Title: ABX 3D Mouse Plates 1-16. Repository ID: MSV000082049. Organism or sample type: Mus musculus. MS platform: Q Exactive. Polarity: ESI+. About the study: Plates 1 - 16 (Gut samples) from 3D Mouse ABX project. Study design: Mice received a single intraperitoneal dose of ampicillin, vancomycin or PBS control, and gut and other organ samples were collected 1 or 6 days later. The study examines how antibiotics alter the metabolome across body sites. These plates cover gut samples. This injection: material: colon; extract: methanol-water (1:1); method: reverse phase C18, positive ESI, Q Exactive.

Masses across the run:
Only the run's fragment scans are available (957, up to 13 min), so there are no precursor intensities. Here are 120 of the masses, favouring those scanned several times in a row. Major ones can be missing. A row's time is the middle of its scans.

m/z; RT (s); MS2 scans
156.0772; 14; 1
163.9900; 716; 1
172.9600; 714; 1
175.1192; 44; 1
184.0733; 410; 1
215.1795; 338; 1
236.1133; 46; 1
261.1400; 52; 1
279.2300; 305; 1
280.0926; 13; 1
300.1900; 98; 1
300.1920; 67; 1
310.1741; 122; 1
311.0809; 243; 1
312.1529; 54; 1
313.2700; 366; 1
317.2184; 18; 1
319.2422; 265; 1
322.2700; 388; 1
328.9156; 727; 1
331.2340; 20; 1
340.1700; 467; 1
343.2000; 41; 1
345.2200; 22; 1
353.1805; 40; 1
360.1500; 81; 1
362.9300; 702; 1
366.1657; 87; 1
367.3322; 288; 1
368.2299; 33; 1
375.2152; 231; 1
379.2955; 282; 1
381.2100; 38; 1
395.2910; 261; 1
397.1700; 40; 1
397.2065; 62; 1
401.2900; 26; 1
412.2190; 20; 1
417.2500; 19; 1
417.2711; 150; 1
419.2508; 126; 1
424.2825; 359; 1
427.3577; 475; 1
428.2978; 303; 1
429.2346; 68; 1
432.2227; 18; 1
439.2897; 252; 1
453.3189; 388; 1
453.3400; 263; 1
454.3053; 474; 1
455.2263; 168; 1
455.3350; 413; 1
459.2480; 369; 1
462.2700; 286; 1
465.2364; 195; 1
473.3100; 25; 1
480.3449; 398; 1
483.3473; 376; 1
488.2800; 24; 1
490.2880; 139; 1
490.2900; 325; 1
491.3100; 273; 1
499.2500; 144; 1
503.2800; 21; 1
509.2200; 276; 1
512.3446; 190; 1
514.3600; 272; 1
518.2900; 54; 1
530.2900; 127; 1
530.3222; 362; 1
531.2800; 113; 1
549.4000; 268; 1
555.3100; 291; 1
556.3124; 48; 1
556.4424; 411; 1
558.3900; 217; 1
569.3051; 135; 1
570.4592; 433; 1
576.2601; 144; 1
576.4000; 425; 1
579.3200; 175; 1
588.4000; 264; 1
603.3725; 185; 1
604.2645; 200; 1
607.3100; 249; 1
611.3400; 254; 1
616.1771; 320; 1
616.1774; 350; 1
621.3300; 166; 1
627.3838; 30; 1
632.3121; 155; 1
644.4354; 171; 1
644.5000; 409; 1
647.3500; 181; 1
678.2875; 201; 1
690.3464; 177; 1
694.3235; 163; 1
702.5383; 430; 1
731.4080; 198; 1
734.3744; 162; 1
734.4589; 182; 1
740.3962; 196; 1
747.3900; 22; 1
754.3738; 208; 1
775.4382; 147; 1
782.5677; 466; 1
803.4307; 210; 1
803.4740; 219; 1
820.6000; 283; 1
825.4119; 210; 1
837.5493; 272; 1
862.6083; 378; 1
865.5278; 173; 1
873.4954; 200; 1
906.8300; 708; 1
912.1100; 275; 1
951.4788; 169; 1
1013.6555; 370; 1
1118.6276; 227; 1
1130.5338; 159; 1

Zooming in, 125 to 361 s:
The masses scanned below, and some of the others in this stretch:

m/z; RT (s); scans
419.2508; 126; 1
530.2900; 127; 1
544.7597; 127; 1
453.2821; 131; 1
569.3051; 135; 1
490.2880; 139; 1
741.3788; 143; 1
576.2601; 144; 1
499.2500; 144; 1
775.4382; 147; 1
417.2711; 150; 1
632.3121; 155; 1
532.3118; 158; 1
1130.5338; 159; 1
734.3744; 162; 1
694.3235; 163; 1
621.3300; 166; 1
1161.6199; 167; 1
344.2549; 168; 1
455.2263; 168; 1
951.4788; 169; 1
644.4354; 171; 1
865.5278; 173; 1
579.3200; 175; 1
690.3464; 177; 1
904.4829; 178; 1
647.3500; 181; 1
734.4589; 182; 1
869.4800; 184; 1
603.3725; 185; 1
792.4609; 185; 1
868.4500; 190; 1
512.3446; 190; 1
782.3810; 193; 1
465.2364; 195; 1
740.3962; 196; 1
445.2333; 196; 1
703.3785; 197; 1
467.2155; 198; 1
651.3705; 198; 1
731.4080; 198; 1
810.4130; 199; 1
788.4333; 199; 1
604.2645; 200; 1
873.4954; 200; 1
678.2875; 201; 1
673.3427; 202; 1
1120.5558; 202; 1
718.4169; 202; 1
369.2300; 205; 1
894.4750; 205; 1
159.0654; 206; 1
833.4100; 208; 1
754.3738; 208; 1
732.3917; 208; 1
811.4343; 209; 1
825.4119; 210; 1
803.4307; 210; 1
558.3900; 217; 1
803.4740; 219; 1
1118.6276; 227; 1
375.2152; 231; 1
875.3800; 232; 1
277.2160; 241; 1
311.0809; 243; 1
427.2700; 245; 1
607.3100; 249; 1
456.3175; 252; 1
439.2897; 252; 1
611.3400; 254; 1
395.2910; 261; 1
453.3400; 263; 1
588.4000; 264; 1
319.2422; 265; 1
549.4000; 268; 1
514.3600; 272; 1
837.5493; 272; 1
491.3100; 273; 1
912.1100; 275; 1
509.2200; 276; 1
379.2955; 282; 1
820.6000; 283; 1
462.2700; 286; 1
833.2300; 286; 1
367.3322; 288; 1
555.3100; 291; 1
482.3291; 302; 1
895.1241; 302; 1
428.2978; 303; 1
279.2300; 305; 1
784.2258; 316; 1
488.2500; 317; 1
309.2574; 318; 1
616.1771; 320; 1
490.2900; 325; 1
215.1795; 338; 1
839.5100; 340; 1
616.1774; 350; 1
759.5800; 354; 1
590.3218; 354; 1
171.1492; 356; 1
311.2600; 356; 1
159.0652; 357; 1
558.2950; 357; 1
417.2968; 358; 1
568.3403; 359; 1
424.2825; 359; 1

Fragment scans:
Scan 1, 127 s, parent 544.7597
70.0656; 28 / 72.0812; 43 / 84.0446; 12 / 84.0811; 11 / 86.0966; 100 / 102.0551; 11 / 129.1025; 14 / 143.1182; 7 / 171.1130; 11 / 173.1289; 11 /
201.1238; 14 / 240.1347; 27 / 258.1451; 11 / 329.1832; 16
By mass alone: 173.1289 C8H17N2O2+, 171.1130 C8H15N2O2+, 143.1182 C7H15N2O+, 102.0551 C4H8NO2+, 86.0966 C5H12N+, 84.0811 C5H10N+, 84.0446 C4H6NO+, 72.0812 C4H10N+, 70.0656 C4H8N+. Often a marker: 86.0966 (leucine or isoleucine immonium), 70.0656 (proline immonium); isomers are possible.

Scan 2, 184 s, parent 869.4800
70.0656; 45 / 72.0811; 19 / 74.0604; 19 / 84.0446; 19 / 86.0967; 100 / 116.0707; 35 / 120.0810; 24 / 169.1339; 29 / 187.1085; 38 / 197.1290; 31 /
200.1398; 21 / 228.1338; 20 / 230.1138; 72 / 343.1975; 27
By mass alone: 169.1339 C9H17N2O+, 120.0810 C8H10N+, 116.0707 C5H10NO2+, 86.0967 C5H12N+, 84.0446 C4H6NO+, 74.0604 C3H8NO+, 72.0811 C4H10N+, 70.0656 C4H8N+. Often a marker: 120.0810 (phenylalanine immonium), 86.0967 (leucine or isoleucine immonium), 84.0446 (glutamate or glutamine fragment); isomers are possible.

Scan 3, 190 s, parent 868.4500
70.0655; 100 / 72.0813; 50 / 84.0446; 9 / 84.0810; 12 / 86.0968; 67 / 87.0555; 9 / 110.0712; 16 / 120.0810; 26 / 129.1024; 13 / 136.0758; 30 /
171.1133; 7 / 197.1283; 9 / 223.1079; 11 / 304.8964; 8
By mass alone: 171.1133 C8H15N2O2+, 136.0758 C8H10NO+, 120.0810 C8H10N+, 110.0712 C5H8N3+, 87.0555 C3H7N2O+, 86.0968 C5H12N+, 84.0810 C5H10N+, 84.0446 C4H6NO+, 72.0813 C4H10N+, 70.0655 C4H8N+. Often a marker: 136.0758 (tyrosine immonium), 120.0810 (phenylalanine immonium), 110.0712 (histidine immonium); isomers are possible.

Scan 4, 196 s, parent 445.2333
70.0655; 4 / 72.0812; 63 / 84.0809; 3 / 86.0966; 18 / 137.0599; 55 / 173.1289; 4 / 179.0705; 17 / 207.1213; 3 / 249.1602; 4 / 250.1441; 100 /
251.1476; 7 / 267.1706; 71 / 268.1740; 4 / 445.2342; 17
[M+H]+ of C24H32N2O6; best candidate, uncertain: JBIR-94, COc1cc(CCC(=O)NCCCCNC(=O)CCc2ccc(O)c(OC)c2)ccc1O. Likely class: Phenols.
Peaks:
- 72.0812 C4H10N+
- 86.0966 C5H12N+
- 137.0599 C8H9O2+
- 179.0705 C10H11O3+
- 249.1602 C14H21N2O2+
- 250.1441 C14H20NO3+
- 267.1706 C14H23N2O3+
- 445.2342 C24H33N2O6+ (precursor)
Possible structures for C24H32N2O6 [M+H]+ (probability):
- 0.69 JBIR-94, COc1cc(CCC(=O)NCCCCNC(=O)CCc2ccc(O)c(OC)c2)ccc1O
- 0.31 not listed

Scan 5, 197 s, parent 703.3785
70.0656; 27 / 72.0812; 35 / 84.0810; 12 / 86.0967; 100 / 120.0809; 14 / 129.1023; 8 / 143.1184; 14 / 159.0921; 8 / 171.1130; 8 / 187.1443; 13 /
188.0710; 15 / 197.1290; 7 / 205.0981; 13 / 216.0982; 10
By mass alone: 171.1130 C8H15N2O2+, 159.0921 C10H11N2+, 143.1184 C7H15N2O+, 120.0809 C8H10N+, 86.0967 C5H12N+, 84.0810 C5H10N+, 72.0812 C4H10N+, 70.0656 C4H8N+. Often a marker: 86.0967 (leucine or isoleucine immonium), 70.0656 (proline immonium); isomers are possible.

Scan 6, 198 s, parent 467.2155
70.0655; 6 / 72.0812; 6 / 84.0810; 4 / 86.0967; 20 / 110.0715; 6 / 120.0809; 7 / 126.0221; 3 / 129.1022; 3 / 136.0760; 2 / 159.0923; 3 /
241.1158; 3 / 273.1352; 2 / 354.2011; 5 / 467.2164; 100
Elutes with scan 4, and the two masses fit one molecule, C24H32N2O6, as [M+H]+ there and [M+Na]+ here. [M+Na]+ of C24H32N2O6; best candidate, uncertain: JBIR-94, COc1cc(CCC(=O)NCCCCNC(=O)CCc2ccc(O)c(OC)c2)ccc1O. This ion alone may not settle the call.
Peaks:
- 70.0655 C4H8N+
- 72.0812 C4H10N+
- 84.0810 C5H10N+
- 86.0967 C5H12N+
- 120.0809 C8H10N+
- 136.0760 C8H10NO+
- 159.0923 C10H11N2+
- 241.1158 C9H18N2NaO4+
- 273.1352 C14H20NNaO3+•
- 467.2164 C24H32N2NaO6+ (precursor)

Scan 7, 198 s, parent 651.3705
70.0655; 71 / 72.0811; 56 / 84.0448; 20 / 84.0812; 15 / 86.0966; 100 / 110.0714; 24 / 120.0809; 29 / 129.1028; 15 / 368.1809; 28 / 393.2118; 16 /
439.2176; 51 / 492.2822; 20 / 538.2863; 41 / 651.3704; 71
Ion formula probably C31H51N6O9+. This ion alone may not settle the call.
Peaks:
- 70.0655 C4H8N+
- 72.0811 C4H10N+
- 84.0448 C4H6NO+
- 84.0812 C5H10N+
- 86.0966 C5H12N+
- 110.0714 C5H8N3+
- 120.0809 C8H10N+
- 393.2118 C18H33O9+
- 492.2822 C24H38N5O6+
- 538.2863 C25H40N5O8+
- 651.3704 C31H51N6O9+ (precursor)

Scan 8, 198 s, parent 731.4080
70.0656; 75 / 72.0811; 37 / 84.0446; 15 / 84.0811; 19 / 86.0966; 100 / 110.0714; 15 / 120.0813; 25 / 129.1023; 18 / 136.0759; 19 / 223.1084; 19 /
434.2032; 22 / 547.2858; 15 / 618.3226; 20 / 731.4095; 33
Tentatively CC(C)CC(N)C(=O)N1CCCC1C(=O)NC(Cc1ccccc1)C(=O)NC(CC(N)=O)C(=O)NC(CCC(N)=O)C(=O)NC(CC(C)C)C(=O)O or a related isomer (C35H54N8O9, [M+H]+). Likely class: Polypeptides. This scan alone may not settle the call.
Peaks:
- 70.0656 C4H8N+
- 72.0811 C4H10N+
- 84.0446 C4H6NO+
- 84.0811 C5H10N+
- 86.0966 C5H12N+
- 110.0714 C5H8N3+
- 120.0813 C8H10N+
- 136.0759 C8H10NO+
- 223.1084 C11H15N2O3+
- 547.2858 C21H39N8O9+
- 731.4095 C35H55N8O9+ (precursor)
Possible structures for C35H54N8O9 [M+H]+ (probability):
- 0.22 CC(C)CC(N)C(=O)N1CCCC1C(=O)NC(Cc1ccccc1)C(=O)NC(CC(N)=O)C(=O)NC(CCC(N)=O)C(=O)NC(CC(C)C)C(=O)O
- 0.78 not listed

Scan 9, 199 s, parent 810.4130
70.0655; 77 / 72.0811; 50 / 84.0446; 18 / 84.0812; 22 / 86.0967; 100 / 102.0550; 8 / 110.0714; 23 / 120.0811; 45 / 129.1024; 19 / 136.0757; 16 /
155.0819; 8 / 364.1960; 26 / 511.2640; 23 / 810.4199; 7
Likely formula C37H57N9O10 ([M+Na]+, ion C37H57N9NaO10+). This ion alone may not settle the call.
Peaks:
- 70.0655 C4H8N+
- 72.0811 C4H10N+
- 84.0446 C4H6NO+
- 84.0812 C5H10N+
- 86.0967 C5H12N+
- 102.0550 C4H8NO2+
- 110.0714 C5H8N3+
- 120.0811 C8H10N+
- 136.0757 C8H10NO+
- 155.0819 C7H11N2O2+
- 810.4199 C37H57N9NaO10+ (precursor)

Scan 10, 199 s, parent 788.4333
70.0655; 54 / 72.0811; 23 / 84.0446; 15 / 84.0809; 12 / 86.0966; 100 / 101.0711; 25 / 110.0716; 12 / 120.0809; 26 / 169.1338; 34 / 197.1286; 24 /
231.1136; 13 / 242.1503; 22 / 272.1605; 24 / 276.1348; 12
Elutes with scan 9, and together they fit one molecule, C37H57N9O10, as [M+Na]+ there and [M+H]+ here. So this ion is probably C37H58N9O10+.
Peaks:
- 70.0655 C4H8N+
- 72.0811 C4H10N+
- 84.0446 C4H6NO+
- 84.0809 C5H10N+
- 86.0966 C5H12N+
- 101.0711 C4H9N2O+
- 110.0716 C5H8N3+
- 120.0809 C8H10N+
- 169.1338 C9H17N2O+
- 197.1286 C10H17N2O2+
- 231.1136 C13H15N2O2+
- 242.1503 C11H20N3O3+
- 272.1605 C12H22N3O4+
- 276.1348 C14H18N3O3+

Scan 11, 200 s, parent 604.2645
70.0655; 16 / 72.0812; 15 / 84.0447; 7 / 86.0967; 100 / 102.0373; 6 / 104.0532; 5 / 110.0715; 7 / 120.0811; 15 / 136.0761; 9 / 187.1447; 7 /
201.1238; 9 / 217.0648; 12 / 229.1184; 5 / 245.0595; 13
By mass alone: 136.0761 C8H10NO+, 120.0811 C8H10N+, 110.0715 C5H8N3+, 86.0967 C5H12N+, 84.0447 C4H6NO+, 72.0812 C4H10N+, 70.0655 C4H8N+. Often a marker: 86.0967 (leucine or isoleucine immonium), 70.0655 (proline immonium); isomers are possible.

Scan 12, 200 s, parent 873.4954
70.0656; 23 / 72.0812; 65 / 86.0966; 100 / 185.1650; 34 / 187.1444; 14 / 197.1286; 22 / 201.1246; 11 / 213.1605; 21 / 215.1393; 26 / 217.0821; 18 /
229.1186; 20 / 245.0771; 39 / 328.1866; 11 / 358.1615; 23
Ion formula probably C39H69N8O14+.
Peaks:
- 70.0656 C4H8N+
- 72.0812 C4H10N+
- 86.0966 C5H12N+
- 185.1650 C10H21N2O+
- 187.1444 C9H19N2O2+
- 197.1286 C10H17N2O2+
- 201.1246 C9H17N2O3+
- 213.1605 C11H21N2O2+
- 215.1393 C10H19N2O3+
- 217.0821 C8H13N2O5+
- 229.1186 C10H17N2O4+
- 245.0771 C9H13N2O6+
- 328.1866 C15H26N3O5+
- 358.1615 C15H24N3O7+

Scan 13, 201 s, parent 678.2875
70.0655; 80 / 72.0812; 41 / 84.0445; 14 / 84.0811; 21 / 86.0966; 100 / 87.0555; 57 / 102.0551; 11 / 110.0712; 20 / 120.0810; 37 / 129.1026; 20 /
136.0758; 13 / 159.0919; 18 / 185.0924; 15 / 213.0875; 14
Formula candidates: C32H44N3O13+ 0.17. By mass alone: 159.0919 C10H11N2+, 136.0758 C8H10NO+, 120.0810 C8H10N+, 110.0712 C5H8N3+, 102.0551 C4H8NO2+, 87.0555 C3H7N2O+, 86.0966 C5H12N+, 84.0811 C5H10N+, 84.0445 C4H6NO+, 72.0812 C4H10N+, 70.0655 C4H8N+. Often a marker: 159.0919 (tryptophan immonium), 120.0810 (phenylalanine immonium), 110.0712 (histidine immonium); isomers are possible.

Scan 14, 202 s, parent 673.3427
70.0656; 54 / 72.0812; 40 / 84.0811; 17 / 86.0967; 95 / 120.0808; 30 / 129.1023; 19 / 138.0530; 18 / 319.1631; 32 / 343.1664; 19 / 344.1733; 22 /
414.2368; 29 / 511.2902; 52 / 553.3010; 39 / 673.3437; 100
Ion formula probably C32H50N4NaO10+.
Peaks:
- 70.0656 C4H8N+
- 72.0812 C4H10N+
- 84.0811 C5H10N+
- 86.0967 C5H12N+
- 120.0808 C8H10N+
- 138.0530 C5H9NNaO2+
- 319.1631 C15H24N2NaO4+
- 344.1733 C20H23N3NaO+
- 414.2368 C21H33N3NaO4+
- 511.2902 C26H40N4NaO5+
- 673.3437 C32H50N4NaO10+ (precursor)

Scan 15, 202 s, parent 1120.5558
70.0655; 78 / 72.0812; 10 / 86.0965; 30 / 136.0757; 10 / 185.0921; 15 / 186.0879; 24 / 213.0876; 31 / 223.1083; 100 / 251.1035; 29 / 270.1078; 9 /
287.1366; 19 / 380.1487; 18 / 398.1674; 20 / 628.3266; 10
By mass alone: 136.0757 C8H10NO+, 86.0965 C5H12N+, 72.0812 C4H10N+, 70.0655 C4H8N+. Often a marker: 86.0965 (leucine or isoleucine immonium), 70.0655 (proline immonium); isomers are possible.

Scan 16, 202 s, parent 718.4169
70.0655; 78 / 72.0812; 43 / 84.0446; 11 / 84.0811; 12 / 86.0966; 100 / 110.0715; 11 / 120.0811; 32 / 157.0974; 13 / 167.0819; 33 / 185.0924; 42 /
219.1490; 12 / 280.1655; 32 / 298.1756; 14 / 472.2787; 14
Likely formula C35H55N7O9 ([M+H]+, ion C35H56N7O9+).
Peaks:
- 70.0655 C4H8N+
- 72.0812 C4H10N+
- 84.0446 C4H6NO+
- 84.0811 C5H10N+
- 86.0966 C5H12N+
- 110.0715 C5H8N3+
- 120.0811 C8H10N+
- 157.0974 C7H13N2O2+
- 167.0819 C8H11N2O2+
- 185.0924 C8H13N2O3+
- 219.1490 C13H19N2O+
- 280.1655 C14H22N3O3+
- 298.1756 C12H22N6O3+•

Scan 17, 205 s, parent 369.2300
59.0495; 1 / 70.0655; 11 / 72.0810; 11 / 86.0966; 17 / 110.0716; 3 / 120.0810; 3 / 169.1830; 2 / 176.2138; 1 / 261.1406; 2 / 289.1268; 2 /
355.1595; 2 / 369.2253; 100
Formula candidates: C19H34N2O3P+ 0.11. By mass alone: 120.0810 C8H10N+, 110.0716 C5H8N3+, 86.0966 C5H12N+, 72.0810 C4H10N+, 70.0655 C4H8N+, 59.0495 C3H7O+. Often a marker: 110.0716 (histidine immonium), 86.0966 (leucine or isoleucine immonium), 70.0655 (proline immonium); isomers are possible.

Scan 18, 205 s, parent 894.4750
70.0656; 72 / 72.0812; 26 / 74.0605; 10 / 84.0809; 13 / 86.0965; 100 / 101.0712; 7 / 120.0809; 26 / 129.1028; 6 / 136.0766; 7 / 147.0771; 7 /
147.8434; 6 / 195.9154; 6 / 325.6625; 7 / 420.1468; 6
By mass alone: 147.0771 C5H11N2O3+, 120.0809 C8H10N+, 101.0712 C4H9N2O+, 86.0965 C5H12N+, 84.0809 C5H10N+, 74.0605 C3H8NO+, 72.0812 C4H10N+, 70.0656 C4H8N+. Often a marker: 120.0809 (phenylalanine immonium), 86.0965 (leucine or isoleucine immonium), 70.0656 (proline immonium); isomers are possible.

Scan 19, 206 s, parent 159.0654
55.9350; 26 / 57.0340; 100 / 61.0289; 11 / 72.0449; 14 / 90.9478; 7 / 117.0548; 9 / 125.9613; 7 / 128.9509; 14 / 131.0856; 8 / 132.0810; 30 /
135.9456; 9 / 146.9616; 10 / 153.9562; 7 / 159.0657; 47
Ion formula probably C7H11O4+.
Peaks:
- 57.0340 C3H5O+
- 61.0289 C2H5O2+ loss of C5H6O2
- 117.0548 C5H9O3+ loss of C2H2O
- 159.0657 C7H11O4+ (precursor)
Possible structures (probability):
- 0.26 (3-acetyloxy-2-hydroxypropyl) acetate, CC(=O)OCC(O)COC(C)=O as [M+H-H2O]+
- 0.25 Glyceryl diacetate, CC(=O)OCC(CO)OC(C)=O as [M+H-H2O]+
- 0.05 2-acetyloxyprop-1-enyl acetate, CC(=O)OC=C(C)OC(C)=O as [M+H]+
- 0.03 [(E)-3-acetyloxyprop-2-enyl] acetate, CC(=O)OC=CCOC(C)=O as [M+H]+
- 0.41 not listed

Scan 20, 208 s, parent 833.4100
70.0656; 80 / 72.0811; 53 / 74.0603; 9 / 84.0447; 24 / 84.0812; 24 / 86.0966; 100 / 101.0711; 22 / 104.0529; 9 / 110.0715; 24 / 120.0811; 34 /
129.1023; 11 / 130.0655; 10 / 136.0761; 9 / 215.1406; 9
By mass alone: 136.0761 C8H10NO+, 130.0655 C9H8N+, 120.0811 C8H10N+, 110.0715 C5H8N3+, 101.0711 C4H9N2O+, 86.0966 C5H12N+, 84.0812 C5H10N+, 84.0447 C4H6NO+, 74.0603 C3H8NO+, 72.0811 C4H10N+, 70.0656 C4H8N+. Often a marker: 120.0811 (phenylalanine immonium), 110.0715 (histidine immonium), 86.0966 (leucine or isoleucine immonium); isomers are possible.

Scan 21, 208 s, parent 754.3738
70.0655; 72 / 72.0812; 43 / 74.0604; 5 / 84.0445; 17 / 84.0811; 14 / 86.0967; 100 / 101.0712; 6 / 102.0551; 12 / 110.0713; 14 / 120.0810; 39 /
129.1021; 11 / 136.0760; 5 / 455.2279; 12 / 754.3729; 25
By mass alone: 136.0760 C8H10NO+, 120.0810 C8H10N+, 110.0713 C5H8N3+, 102.0551 C4H8NO2+, 101.0712 C4H9N2O+, 86.0967 C5H12N+, 84.0811 C5H10N+, 84.0445 C4H6NO+, 74.0604 C3H8NO+, 72.0812 C4H10N+, 70.0655 C4H8N+. Often a marker: 120.0810 (phenylalanine immonium), 86.0967 (leucine or isoleucine immonium), 84.0445 (glutamate or glutamine fragment); isomers are possible.

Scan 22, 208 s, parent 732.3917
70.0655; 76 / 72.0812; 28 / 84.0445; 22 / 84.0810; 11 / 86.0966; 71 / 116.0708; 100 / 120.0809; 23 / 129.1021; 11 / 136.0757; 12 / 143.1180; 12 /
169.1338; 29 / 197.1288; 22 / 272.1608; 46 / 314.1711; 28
By mass alone: 169.1338 C9H17N2O+, 143.1180 C7H15N2O+, 136.0757 C8H10NO+, 120.0809 C8H10N+, 116.0708 C5H10NO2+, 86.0966 C5H12N+, 84.0810 C5H10N+, 84.0445 C4H6NO+, 72.0812 C4H10N+, 70.0655 C4H8N+. Often a marker: 120.0809 (phenylalanine immonium), 86.0966 (leucine or isoleucine immonium), 84.0445 (glutamate or glutamine fragment); isomers are possible.

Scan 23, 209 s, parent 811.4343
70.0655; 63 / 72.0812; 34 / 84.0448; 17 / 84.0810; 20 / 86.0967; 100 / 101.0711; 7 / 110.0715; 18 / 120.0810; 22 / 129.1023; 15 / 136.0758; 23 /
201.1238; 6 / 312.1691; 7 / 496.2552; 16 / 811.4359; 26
Likely formula C38H60N8O10 ([M+Na]+, ion C38H60N8NaO10+). This ion alone may not settle the call.
Peaks:
- 70.0655 C4H8N+
- 72.0812 C4H10N+
- 84.0448 C4H6NO+
- 84.0810 C5H10N+
- 86.0967 C5H12N+
- 101.0711 C4H9N2O+
- 110.0715 C5H8N3+
- 120.0810 C8H10N+
- 136.0758 C8H10NO+
- 201.1238 C9H17N2O3+
- 312.1691 C16H23N3NaO2+
- 811.4359 C38H60N8NaO10+ (precursor)

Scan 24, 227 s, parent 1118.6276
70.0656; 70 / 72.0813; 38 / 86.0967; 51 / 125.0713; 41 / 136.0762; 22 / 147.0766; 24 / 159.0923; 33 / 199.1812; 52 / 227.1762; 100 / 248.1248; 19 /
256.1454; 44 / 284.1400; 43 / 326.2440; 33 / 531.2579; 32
Likely formula C56H83N11O13 ([M+H]+, ion C56H84N11O13+). Likely class: Polypeptides.
Peaks:
- 70.0656 C4H8N+
- 72.0813 C4H10N+
- 86.0967 C5H12N+
- 125.0713 C6H9N2O+
- 136.0762 C8H10NO+
- 147.0766 C5H11N2O3+
- 159.0923 C10H11N2+
- 199.1812 C11H23N2O+
- 227.1762 C12H23N2O2+
- 248.1248 C9H18N3O5+
- 256.1454 C15H18N3O+
- 284.1400 C16H18N3O2+
- 326.2440 C17H32N3O3+
Possible structures for C56H83N11O13 [M+H]+ (probability):
- 0.16 CC(C)CC(N)C(=O)NC(CC(C)C)C(=O)NC(C(=O)NC(C(=O)NC(Cc1ccc(O)cc1)C(=O)N1CCCC1C(=O)NC(Cc1c[nH]c2ccccc12)C(=O)NC(C(=O)NC(CCC(N)=O)C(=O)O)C(C)O)C(C)C)C(C)C (in silico)
- 0.84 not listed

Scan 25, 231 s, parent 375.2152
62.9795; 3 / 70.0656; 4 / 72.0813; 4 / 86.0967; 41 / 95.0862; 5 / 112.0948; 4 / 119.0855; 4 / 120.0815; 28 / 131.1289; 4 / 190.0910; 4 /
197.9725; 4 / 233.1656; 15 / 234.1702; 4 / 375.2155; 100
By mass alone: 131.1289 C5H15N4+, 120.0815 C8H10N+, 119.0855 C9H11+, 95.0862 C7H11+, 86.0967 C5H12N+, 72.0813 C4H10N+, 70.0656 C4H8N+. Often a marker: 120.0815 (phenylalanine immonium), 86.0967 (leucine or isoleucine immonium); isomers are possible.

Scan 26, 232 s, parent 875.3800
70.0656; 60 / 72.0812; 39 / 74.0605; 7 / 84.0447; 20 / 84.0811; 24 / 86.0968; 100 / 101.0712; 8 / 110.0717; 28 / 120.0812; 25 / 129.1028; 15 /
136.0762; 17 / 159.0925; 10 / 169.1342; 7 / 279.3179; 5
By mass alone: 169.1342 C9H17N2O+, 159.0925 C10H11N2+, 136.0762 C8H10NO+, 120.0812 C8H10N+, 110.0717 C5H8N3+, 101.0712 C4H9N2O+, 86.0968 C5H12N+, 84.0811 C5H10N+, 84.0447 C4H6NO+, 74.0605 C3H8NO+, 72.0812 C4H10N+, 70.0656 C4H8N+. Often a marker: 136.0762 (tyrosine immonium), 120.0812 (phenylalanine immonium), 110.0717 (histidine immonium); isomers are possible.

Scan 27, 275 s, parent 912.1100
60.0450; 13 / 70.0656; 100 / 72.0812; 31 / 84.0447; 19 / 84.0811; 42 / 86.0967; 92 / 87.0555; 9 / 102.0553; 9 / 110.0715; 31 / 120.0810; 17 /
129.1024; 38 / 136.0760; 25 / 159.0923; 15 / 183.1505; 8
By mass alone: 159.0923 C10H11N2+, 136.0760 C8H10NO+, 120.0810 C8H10N+, 110.0715 C5H8N3+, 102.0553 C4H8NO2+, 87.0555 C3H7N2O+, 86.0967 C5H12N+, 84.0811 C5H10N+, 84.0447 C4H6NO+, 72.0812 C4H10N+, 70.0656 C4H8N+, 60.0450 C2H6NO+. Often a marker: 159.0923 (tryptophan immonium), 136.0760 (tyrosine immonium), 120.0810 (phenylalanine immonium); isomers are possible.

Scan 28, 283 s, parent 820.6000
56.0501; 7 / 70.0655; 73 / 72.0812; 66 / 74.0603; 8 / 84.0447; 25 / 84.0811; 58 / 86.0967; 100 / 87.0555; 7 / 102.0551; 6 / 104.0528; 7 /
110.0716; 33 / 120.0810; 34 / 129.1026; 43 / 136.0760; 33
By mass alone: 136.0760 C8H10NO+, 120.0810 C8H10N+, 110.0716 C5H8N3+, 102.0551 C4H8NO2+, 87.0555 C3H7N2O+, 86.0967 C5H12N+, 84.0811 C5H10N+, 84.0447 C4H6NO+, 74.0603 C3H8NO+, 72.0812 C4H10N+, 70.0655 C4H8N+, 56.0501 C3H6N+. Often a marker: 136.0760 (tyrosine immonium), 120.0810 (phenylalanine immonium), 110.0716 (histidine immonium); isomers are possible.

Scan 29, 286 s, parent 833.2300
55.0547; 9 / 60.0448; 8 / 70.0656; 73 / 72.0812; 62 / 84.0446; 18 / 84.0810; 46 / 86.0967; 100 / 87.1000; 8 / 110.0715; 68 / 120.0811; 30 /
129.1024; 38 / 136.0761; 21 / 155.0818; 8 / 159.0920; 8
By mass alone: 159.0920 C10H11N2+, 155.0818 C7H11N2O2+, 136.0761 C8H10NO+, 120.0811 C8H10N+, 110.0715 C5H8N3+, 86.0967 C5H12N+, 84.0810 C5H10N+, 84.0446 C4H6NO+, 72.0812 C4H10N+, 70.0656 C4H8N+, 60.0448 C2H6NO+, 55.0547 C4H7+. Often a marker: 136.0761 (tyrosine immonium), 120.0811 (phenylalanine immonium), 110.0715 (histidine immonium); isomers are possible.

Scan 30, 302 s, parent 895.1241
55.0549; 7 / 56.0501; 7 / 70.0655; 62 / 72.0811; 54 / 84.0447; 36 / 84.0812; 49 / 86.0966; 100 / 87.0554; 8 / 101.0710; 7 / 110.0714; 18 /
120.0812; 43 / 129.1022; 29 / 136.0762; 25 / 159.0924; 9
By mass alone: 159.0924 C10H11N2+, 136.0762 C8H10NO+, 120.0812 C8H10N+, 110.0714 C5H8N3+, 101.0710 C4H9N2O+, 87.0554 C3H7N2O+, 86.0966 C5H12N+, 84.0812 C5H10N+, 84.0447 C4H6NO+, 72.0811 C4H10N+, 70.0655 C4H8N+, 56.0501 C3H6N+, 55.0549 C4H7+. Often a marker: 136.0762 (tyrosine immonium), 120.0812 (phenylalanine immonium), 110.0714 (histidine immonium); isomers are possible.

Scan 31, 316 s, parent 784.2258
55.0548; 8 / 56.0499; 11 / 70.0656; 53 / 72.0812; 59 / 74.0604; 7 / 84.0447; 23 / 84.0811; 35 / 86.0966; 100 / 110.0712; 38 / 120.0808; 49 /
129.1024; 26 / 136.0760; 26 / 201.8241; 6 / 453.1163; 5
By mass alone: 136.0760 C8H10NO+, 120.0808 C8H10N+, 110.0712 C5H8N3+, 86.0966 C5H12N+, 84.0811 C5H10N+, 84.0447 C4H6NO+, 74.0604 C3H8NO+, 72.0812 C4H10N+, 70.0656 C4H8N+, 56.0499 C3H6N+, 55.0548 C4H7+. Often a marker: 136.0760 (tyrosine immonium), 120.0808 (phenylalanine immonium), 110.0712 (histidine immonium); isomers are possible.

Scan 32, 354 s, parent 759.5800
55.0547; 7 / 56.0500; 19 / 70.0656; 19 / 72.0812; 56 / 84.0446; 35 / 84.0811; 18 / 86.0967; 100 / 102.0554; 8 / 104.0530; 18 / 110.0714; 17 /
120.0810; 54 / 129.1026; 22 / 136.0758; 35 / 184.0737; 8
By mass alone: 136.0758 C8H10NO+, 120.0810 C8H10N+, 110.0714 C5H8N3+, 102.0554 C4H8NO2+, 86.0967 C5H12N+, 84.0811 C5H10N+, 84.0446 C4H6NO+, 72.0812 C4H10N+, 70.0656 C4H8N+, 56.0500 C3H6N+, 55.0547 C4H7+. Often a marker: 136.0758 (tyrosine immonium), 120.0810 (phenylalanine immonium), 110.0714 (histidine immonium); isomers are possible.

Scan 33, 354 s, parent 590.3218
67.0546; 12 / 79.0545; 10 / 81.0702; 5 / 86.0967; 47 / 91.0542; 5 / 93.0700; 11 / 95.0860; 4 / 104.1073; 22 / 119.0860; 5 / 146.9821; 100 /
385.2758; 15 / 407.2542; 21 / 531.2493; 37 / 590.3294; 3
A weak lead: LPC 22:6, C30H50NO7P, [M+Na]+.
Peaks:
- 67.0546 C5H7+
- 79.0545 C6H7+
- 81.0702 C6H9+
- 86.0967 C5H12N+
- 91.0542 C7H7+
- 93.0700 C7H9+
- 95.0860 C7H11+
- 104.1073 C5H14NO+
- 119.0860 C9H11+
- 146.9821 C2H5NaO4P+
- 385.2758 C25H37O3+
- 407.2542 C18H41NaO6P+
- 531.2493 C27H41NaO7P+ loss of C3H9N
- 590.3294 C30H50NNaO7P+ (precursor)

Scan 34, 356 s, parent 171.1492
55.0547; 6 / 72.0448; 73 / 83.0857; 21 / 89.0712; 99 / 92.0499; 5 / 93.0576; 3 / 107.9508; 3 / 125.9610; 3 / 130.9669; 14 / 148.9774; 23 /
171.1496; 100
[M+H]+ of C9H18N2O; best candidate, uncertain: 3-Cyclohexyl-1,1-dimethylurea, CN(C)C(=O)NC1CCCCC1.
Peaks:
- 55.0547 C4H7+
- 72.0448 C3H6NO+ loss of C6H13N
- 83.0857 C6H11+ loss of C3H8N2O
- 89.0712 C3H9N2O+ loss of C6H10
- 92.0499 C6H6N+
- 171.1496 C9H19N2O+ (precursor)
Possible structures for C9H18N2O [M+H]+ (probability):
- 0.58 3-Cyclohexyl-1,1-dimethylurea, CN(C)C(=O)NC1CCCCC1
- 0.42 not listed

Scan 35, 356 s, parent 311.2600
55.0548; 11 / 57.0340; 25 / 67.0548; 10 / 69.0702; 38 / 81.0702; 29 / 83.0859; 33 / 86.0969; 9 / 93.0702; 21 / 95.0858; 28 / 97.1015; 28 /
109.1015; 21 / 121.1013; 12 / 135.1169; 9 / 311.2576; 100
By mass alone: 135.1169 C10H15+, 121.1013 C9H13+, 109.1015 C8H13+, 97.1015 C7H13+, 95.0858 C7H11+, 93.0702 C7H9+, 86.0969 C5H12N+, 83.0859 C6H11+, 81.0702 C6H9+, 69.0702 C5H9+, 67.0548 C5H7+, 57.0340 C3H5O+, 55.0548 C4H7+. Often a marker: 86.0969 (leucine or isoleucine immonium); isomers are possible.

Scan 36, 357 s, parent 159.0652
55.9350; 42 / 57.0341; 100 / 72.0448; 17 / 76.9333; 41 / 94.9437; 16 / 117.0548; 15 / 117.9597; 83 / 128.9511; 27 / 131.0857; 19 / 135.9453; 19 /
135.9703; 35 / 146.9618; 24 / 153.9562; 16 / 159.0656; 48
Likely formula C7H10O4 ([M+H]+, ion C7H11O4+).

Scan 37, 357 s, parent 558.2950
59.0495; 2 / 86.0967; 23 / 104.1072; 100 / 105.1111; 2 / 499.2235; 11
A weak lead: LPC 18:2, C26H50NO7P, [M+K]+.
Peaks:
- 86.0967 C5H12N+
- 104.1072 C5H14NO+
- 499.2235 C23H41KO7P+ loss of C3H9N

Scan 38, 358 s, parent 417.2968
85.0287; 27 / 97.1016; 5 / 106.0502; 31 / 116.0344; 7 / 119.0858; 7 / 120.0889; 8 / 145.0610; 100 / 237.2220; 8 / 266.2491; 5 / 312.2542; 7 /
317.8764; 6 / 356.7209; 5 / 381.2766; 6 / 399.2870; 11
Likely formula C21H40N2O6 ([M+H]+, ion C21H41N2O6+). This scan alone may not settle the call.
Peaks:
- 85.0287 C4H5O2+
- 97.1016 C7H13+
- 106.0502 C3H8NO3+
- 116.0344 C4H6NO3+
- 119.0858 C9H11+
- 145.0610 C5H9N2O3+
- 237.2220 C16H29O+
- 266.2491 C17H32NO+
- 312.2542 C18H34NO3+
- 381.2766 C21H37N2O4+ loss of 2 H2O
- 399.2870 C21H39N2O5+ loss of H2O
Possible structures for C21H40N2O6 [M+H]+ (probability):
- 0.09 CCCCCCCCCCCCCC(O)CC(=O)NCC(=O)NC(CO)C(=O)O (in silico)
- 0.04 CC(C)CCCCCCCCCCC(O)CC(=O)NCC(=O)NC(CO)C(=O)O (in silico)
- 0.87 not listed

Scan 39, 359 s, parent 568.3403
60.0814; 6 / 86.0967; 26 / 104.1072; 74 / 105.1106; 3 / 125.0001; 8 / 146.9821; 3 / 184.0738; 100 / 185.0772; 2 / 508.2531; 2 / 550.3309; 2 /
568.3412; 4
Comes out with scan 33, and together they fit one molecule, C30H50NO7P, as [M+Na]+ there and [M+H]+ here. A weak lead: LPC 22:6, C30H50NO7P, [M+H]+.
Peaks:
- 60.0814 C3H10N+
- 86.0967 C5H12N+
- 104.1072 C5H14NO+
- 125.0001 C2H6O4P+
- 184.0738 C5H15NO4P+
- 568.3412 C30H51NO7P+ (precursor)

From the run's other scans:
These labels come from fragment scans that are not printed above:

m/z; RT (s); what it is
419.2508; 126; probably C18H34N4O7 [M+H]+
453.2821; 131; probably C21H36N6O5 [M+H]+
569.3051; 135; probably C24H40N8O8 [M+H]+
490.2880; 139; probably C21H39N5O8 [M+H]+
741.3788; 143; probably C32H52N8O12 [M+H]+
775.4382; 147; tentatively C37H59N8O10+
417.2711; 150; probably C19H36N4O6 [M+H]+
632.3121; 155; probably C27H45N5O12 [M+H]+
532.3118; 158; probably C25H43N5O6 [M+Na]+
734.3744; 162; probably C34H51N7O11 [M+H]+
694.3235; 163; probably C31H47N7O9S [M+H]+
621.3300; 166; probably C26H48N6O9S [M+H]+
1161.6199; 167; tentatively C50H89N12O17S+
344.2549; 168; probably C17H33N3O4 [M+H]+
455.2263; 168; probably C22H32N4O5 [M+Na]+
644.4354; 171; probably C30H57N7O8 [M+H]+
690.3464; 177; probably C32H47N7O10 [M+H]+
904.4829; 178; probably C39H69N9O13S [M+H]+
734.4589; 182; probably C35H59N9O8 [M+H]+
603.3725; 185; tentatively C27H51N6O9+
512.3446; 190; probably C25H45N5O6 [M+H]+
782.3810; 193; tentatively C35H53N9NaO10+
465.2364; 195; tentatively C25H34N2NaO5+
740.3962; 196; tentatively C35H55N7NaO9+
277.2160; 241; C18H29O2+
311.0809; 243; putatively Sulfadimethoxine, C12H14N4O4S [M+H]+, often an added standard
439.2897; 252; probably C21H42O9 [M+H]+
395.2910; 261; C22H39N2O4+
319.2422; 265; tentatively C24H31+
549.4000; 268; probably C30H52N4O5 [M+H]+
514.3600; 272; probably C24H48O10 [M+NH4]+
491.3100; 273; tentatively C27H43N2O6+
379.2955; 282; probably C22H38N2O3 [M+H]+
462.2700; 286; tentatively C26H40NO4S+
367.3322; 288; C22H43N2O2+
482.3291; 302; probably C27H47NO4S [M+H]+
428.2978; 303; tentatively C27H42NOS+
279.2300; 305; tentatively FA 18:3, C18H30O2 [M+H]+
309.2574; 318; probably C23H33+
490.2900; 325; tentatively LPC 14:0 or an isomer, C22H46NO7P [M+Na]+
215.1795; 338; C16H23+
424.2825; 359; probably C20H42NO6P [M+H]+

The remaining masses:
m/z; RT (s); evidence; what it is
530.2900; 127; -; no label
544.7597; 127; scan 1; no label
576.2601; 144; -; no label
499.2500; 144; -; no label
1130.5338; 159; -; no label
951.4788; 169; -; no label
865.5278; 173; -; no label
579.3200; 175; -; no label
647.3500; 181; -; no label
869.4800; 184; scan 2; no label
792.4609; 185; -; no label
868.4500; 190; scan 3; no label
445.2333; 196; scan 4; tentatively JBIR-94, C24H32N2O6 [M+H]+
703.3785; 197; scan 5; no label
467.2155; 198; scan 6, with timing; probably [M+Na]+ of the molecule that gives 445.2333 (tentatively JBIR-94)
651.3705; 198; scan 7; tentatively C31H51N6O9+
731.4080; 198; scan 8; tentatively CC(C)CC(N)C(=O)N1CCCC1C(=O)NC(Cc1ccccc1)C(=O)NC(CC(N)=O)C(=O)NC(CCC(N)=O)C(=O)NC(CC(C)C)C(=O)O or an isomer, C35H54N8O9 [M+H]+
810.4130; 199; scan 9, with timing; probably [M+Na]+ of the molecule that gives 788.4333 (C37H57N9O10)
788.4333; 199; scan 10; probably C37H57N9O10 [M+H]+
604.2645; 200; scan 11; no label
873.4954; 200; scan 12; tentatively C39H69N8O14+
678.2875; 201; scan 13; no label
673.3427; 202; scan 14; tentatively C32H50N4NaO10+
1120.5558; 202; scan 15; no label
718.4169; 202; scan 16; probably C35H55N7O9 [M+H]+
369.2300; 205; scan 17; no label
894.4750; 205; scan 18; no label
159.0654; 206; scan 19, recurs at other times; tentatively C7H11O4+ (perhaps background, or a peak's tail)
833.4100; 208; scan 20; no label
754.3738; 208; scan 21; no label
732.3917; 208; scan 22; no label
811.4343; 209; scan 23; probably C38H60N8O10 [M+Na]+
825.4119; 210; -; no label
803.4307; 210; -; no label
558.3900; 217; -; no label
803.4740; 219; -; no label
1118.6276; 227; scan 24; probably C56H83N11O13 [M+H]+
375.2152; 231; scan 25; no label
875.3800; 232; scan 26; no label
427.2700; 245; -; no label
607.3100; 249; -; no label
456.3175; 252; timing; probably [M+NH4]+ of the molecule that gives 439.2897 (C21H42O9)
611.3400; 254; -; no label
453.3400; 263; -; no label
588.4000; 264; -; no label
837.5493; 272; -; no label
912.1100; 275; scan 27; no label
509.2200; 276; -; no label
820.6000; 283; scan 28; no label
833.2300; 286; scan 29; no label
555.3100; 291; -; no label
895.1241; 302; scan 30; no label
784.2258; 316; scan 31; no label
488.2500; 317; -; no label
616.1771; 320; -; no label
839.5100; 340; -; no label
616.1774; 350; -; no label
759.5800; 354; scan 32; no label
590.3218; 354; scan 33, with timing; probably [M+Na]+ of the molecule that gives 568.3403 (tentatively LPC 22:6)
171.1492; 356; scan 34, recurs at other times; tentatively 3-Cyclohexyl-1,1-dimethylurea, C9H18N2O [M+H]+ (perhaps background, or a peak's tail)
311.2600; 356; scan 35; no label
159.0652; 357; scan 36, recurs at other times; probably C7H10O4 [M+H]+ (perhaps background, or a peak's tail)
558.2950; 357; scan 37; tentatively LPC 18:2, C26H50NO7P [M+K]+
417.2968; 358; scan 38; probably C21H40N2O6 [M+H]+
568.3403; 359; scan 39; tentatively LPC 22:6, C30H50NO7P [M+H]+

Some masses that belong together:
- At 196 s, 2 masses probably come from one molecule, tentatively JBIR-94 (C24H32N2O6): 445.2333 [M+H]+ and 467.2155 [M+Na]+.
- At 199 s, 2 masses probably come from one molecule, C37H57N9O10: 788.4333 [M+H]+ and 810.4130 [M+Na]+.
- At 252 s, 2 masses probably come from one molecule, C21H42O9: 439.2897 [M+H]+ and 456.3175 [M+NH4]+.
- At 359 s, 2 masses probably come from one molecule, tentatively LPC 22:6 (C30H50NO7P): 568.3403 [M+H]+ and 590.3218 [M+Na]+.